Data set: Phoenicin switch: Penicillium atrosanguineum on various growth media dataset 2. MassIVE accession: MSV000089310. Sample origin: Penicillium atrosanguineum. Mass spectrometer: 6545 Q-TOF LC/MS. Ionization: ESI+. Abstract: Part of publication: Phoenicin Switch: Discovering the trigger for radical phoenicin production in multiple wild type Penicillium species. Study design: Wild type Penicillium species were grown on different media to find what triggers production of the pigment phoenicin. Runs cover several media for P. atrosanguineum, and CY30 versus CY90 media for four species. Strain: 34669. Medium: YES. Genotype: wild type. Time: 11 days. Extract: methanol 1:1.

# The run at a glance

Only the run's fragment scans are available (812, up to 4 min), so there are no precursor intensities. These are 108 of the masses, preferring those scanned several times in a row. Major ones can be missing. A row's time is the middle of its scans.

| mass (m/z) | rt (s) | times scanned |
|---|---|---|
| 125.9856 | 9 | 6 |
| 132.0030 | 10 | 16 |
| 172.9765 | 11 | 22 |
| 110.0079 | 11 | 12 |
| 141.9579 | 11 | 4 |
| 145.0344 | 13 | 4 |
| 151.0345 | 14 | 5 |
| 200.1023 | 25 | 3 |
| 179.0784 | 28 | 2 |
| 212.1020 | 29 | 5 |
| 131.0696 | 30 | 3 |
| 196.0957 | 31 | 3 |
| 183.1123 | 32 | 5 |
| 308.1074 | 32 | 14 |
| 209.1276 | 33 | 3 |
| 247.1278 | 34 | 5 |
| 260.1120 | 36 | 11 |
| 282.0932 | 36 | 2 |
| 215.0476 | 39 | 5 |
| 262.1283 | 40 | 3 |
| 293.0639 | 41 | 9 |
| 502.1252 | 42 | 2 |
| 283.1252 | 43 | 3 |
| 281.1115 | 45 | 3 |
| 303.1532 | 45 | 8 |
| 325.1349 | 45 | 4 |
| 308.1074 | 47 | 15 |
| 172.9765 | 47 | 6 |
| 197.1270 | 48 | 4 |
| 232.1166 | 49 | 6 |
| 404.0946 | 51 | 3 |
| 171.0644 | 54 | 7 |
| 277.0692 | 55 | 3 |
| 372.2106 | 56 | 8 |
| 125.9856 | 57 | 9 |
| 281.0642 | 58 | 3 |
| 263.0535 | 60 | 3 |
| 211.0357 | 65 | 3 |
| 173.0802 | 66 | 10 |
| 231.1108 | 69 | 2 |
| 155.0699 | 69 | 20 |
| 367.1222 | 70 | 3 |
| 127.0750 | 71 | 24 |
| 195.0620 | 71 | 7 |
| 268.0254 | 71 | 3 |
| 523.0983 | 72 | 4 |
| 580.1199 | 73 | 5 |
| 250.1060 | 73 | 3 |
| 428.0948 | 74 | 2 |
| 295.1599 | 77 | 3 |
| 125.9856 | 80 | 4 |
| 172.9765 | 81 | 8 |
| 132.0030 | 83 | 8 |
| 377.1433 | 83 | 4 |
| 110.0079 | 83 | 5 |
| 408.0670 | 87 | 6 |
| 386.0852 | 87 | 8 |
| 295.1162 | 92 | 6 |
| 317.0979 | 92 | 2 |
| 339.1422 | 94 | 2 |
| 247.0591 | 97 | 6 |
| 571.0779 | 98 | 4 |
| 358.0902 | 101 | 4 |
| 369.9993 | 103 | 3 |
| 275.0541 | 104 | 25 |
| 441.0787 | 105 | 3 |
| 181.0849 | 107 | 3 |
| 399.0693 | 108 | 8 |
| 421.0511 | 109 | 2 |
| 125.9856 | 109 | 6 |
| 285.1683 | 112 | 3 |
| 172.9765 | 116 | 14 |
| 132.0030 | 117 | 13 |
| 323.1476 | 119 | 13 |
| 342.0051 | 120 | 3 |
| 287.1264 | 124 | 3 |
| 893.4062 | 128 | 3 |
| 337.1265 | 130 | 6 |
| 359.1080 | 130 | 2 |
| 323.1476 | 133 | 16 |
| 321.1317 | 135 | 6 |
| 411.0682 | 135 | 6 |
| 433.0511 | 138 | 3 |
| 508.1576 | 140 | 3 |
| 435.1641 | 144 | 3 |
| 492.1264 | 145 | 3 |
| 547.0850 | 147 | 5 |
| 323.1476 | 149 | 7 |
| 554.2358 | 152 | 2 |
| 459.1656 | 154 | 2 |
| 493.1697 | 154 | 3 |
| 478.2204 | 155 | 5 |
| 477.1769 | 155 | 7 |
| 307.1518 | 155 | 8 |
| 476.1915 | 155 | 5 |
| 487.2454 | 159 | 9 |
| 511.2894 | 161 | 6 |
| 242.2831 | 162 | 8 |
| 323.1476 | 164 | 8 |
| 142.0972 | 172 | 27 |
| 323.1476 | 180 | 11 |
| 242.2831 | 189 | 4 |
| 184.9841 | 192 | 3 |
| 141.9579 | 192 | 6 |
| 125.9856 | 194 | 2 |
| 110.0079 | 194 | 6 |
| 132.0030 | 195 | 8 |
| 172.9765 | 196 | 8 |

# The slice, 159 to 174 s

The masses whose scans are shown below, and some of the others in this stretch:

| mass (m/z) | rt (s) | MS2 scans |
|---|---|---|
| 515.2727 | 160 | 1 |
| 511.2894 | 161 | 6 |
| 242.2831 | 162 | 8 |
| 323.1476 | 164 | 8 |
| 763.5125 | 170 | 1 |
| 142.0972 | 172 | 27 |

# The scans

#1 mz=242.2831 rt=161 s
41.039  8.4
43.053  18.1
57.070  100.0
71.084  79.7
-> Assigned ions: 71.084 C5H11+, 57.070 C4H9+. The ion is C16H36N+. (p = 1.00) Class: Organonitrogen compounds.

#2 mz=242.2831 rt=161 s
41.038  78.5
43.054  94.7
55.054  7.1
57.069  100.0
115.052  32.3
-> The ion is C16H36N+. (p = 1.00) Class: Organonitrogen compounds.

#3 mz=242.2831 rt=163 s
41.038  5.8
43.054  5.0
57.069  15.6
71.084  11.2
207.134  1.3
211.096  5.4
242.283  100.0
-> Fragment formulas: 71.084 C5H11+, 57.069 C4H9+, 41.038 C3H5+. The ion is C16H36N+. (p = 0.99) Class: Organonitrogen compounds.

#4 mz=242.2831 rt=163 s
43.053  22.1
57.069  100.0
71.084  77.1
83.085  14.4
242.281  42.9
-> The ion is C16H36N+. (p = 1.00) Class: Organonitrogen compounds.

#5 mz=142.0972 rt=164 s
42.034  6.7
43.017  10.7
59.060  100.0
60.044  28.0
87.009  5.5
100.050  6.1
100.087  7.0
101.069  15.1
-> C6H12N3O+; most likely C6H11N3O as [M+H]+. No structure assigned. (p = 0.93) Class: Carboxylic acids and derivatives.

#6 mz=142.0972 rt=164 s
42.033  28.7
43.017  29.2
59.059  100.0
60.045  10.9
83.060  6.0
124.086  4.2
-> C6H12N3O+; most likely C6H11N3O as [M+H]+. No structure assigned. (p = 0.93)

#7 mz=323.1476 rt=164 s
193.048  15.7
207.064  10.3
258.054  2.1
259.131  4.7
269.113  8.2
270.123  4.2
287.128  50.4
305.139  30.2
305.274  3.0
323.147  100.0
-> Fragment formulas: 305.139 C17H21O5+, 287.128 C17H19O4+, 193.048 C10H9O4+. C17H23O6+; most likely C17H22O6 as [M+H]+. No structure assigned. (p = 0.86)

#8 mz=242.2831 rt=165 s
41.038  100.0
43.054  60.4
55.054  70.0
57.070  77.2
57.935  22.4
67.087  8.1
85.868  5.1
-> The ion is C16H36N+. (p = 1.00) Class: Organonitrogen compounds.

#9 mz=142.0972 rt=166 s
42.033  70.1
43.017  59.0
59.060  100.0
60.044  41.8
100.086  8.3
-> C6H12N3O+; most likely C6H11N3O as [M+H]+. No structure assigned. (p = 0.93)

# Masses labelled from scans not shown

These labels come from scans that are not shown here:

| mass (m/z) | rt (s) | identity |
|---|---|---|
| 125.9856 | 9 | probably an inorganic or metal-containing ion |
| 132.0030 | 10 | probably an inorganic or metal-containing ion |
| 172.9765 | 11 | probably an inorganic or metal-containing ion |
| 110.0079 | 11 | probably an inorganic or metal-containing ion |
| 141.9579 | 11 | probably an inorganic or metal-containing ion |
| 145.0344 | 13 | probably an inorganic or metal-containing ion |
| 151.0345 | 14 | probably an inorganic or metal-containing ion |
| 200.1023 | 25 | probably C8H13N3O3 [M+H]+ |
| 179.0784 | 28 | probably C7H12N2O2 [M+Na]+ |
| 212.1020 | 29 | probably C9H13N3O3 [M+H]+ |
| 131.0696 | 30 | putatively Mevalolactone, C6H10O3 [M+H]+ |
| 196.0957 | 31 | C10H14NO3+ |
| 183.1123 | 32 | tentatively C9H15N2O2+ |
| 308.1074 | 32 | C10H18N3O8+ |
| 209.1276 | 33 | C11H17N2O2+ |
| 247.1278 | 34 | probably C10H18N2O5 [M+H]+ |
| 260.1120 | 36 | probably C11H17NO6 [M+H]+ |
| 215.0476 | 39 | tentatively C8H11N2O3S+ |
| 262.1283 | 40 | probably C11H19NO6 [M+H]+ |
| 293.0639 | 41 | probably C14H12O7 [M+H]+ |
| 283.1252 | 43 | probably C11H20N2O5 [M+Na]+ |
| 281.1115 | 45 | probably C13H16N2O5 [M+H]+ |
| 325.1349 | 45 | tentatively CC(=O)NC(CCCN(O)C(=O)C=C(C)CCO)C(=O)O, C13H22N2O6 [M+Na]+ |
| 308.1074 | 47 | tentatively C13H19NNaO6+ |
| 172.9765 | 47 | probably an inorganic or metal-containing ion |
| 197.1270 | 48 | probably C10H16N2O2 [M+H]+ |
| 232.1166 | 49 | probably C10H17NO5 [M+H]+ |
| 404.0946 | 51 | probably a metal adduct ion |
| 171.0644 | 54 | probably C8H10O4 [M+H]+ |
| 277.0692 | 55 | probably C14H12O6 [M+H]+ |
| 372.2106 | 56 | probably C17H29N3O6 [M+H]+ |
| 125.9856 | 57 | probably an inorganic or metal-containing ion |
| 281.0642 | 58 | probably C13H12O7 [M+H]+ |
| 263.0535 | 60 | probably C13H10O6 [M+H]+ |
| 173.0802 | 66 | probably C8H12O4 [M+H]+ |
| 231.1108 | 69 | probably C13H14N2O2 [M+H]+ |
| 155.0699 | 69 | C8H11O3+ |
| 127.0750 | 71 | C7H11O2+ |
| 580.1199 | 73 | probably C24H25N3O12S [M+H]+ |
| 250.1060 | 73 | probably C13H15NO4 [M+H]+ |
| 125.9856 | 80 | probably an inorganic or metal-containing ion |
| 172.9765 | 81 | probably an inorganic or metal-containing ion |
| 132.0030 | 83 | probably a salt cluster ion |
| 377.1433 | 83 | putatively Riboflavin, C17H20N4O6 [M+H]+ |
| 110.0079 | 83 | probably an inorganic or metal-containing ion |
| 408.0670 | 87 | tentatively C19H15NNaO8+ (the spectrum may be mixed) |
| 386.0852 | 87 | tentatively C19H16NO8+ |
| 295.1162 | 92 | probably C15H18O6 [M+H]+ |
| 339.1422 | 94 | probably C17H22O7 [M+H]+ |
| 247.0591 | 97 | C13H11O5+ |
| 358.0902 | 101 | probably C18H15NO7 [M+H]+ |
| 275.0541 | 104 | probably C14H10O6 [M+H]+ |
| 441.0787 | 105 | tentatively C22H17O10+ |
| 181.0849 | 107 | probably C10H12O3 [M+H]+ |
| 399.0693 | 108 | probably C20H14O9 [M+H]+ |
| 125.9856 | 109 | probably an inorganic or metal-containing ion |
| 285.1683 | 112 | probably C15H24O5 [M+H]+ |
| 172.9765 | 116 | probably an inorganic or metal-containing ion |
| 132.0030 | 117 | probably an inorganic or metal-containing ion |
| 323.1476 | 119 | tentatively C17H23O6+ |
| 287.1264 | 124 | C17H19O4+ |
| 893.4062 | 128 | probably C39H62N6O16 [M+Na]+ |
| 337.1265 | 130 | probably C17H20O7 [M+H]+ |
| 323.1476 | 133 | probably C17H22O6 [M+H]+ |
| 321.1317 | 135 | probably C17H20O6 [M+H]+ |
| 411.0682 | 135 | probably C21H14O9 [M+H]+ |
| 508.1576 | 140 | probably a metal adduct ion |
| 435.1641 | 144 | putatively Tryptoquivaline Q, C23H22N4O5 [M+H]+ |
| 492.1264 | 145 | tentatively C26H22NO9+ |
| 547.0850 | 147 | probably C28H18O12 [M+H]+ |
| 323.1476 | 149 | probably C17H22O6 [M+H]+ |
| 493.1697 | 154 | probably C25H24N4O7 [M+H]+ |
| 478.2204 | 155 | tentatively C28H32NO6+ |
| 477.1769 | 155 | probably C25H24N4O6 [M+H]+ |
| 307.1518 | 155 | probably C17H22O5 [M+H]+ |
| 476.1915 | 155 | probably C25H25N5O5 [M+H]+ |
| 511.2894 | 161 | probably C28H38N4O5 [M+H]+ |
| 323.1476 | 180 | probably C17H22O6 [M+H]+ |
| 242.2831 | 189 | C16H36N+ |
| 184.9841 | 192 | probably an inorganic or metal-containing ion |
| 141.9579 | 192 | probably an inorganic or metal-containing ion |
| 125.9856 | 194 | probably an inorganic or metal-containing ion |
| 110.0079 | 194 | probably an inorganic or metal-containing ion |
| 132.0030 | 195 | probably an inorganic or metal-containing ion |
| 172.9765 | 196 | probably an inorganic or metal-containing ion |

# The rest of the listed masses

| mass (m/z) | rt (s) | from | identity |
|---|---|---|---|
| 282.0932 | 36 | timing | probably [M+Na]+ of the molecule that gives 260.1120 (C11H17NO6) |
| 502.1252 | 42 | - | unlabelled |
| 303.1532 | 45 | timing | probably [M+H]+ of the molecule that gives 325.1349 (tentatively CC(=O)NC(CCCN(O)C(=O)C=C(C)CCO)C(=O)O) |
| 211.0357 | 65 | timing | probably [M+K]+ of the molecule that gives 173.0802 (C8H12O4) |
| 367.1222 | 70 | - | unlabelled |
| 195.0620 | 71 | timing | probably [M+Na]+ of the molecule that gives 173.0802 (C8H12O4) |
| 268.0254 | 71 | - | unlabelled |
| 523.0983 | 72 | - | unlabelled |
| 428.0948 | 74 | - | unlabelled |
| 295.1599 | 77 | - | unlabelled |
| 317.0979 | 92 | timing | probably [M+Na]+ of the molecule that gives 295.1162 (C15H18O6) |
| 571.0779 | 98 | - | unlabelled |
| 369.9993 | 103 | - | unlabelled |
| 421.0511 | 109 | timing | probably [M+Na]+ of the molecule that gives 399.0693 (C20H14O9) |
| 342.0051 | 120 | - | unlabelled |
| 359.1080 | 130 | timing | probably [M+Na]+ of the molecule that gives 337.1265 (C17H20O7) |
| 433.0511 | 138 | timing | probably [M+Na]+ of the molecule that gives 411.0682 (C21H14O9) |
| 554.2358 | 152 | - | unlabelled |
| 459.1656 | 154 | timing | probably [M+H-H2O]+ of the molecule that gives 477.1769 (C25H24N4O6) |
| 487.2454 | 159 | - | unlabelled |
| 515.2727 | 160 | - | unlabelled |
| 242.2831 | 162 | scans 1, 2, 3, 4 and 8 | C16H36N+ |
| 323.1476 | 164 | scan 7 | probably C17H22O6 [M+H]+ |
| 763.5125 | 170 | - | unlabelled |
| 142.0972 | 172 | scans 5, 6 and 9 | probably C6H11N3O [M+H]+ |

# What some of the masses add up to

- At 36 s, 2 masses probably come from one molecule, C11H17NO6: 260.1120 [M+H]+ and 282.0932 [M+Na]+.
- At 45 s, 2 masses probably come from one molecule, tentatively CC(=O)NC(CCCN(O)C(=O)C=C(C)CCO)C(=O)O (C13H22N2O6): 325.1349 [M+Na]+ and 303.1532 [M+H]+.
- At 66 s, 3 masses probably come from one molecule, C8H12O4: 173.0802 [M+H]+, 195.0620 [M+Na]+ and 211.0357 [M+K]+.
- At 92 s, 2 masses probably come from one molecule, C15H18O6: 295.1162 [M+H]+ and 317.0979 [M+Na]+.
- At 108 s, 2 masses probably come from one molecule, C20H14O9: 399.0693 [M+H]+ and 421.0511 [M+Na]+.
- At 130 s, 2 masses probably come from one molecule, C17H20O7: 337.1265 [M+H]+ and 359.1080 [M+Na]+.
- At 135 s, 2 masses probably come from one molecule, C21H14O9: 411.0682 [M+H]+ and 433.0511 [M+Na]+.
- At 155 s, 2 masses probably come from one molecule, C25H24N4O6: 477.1769 [M+H]+ and 459.1656 [M+H-H2O]+.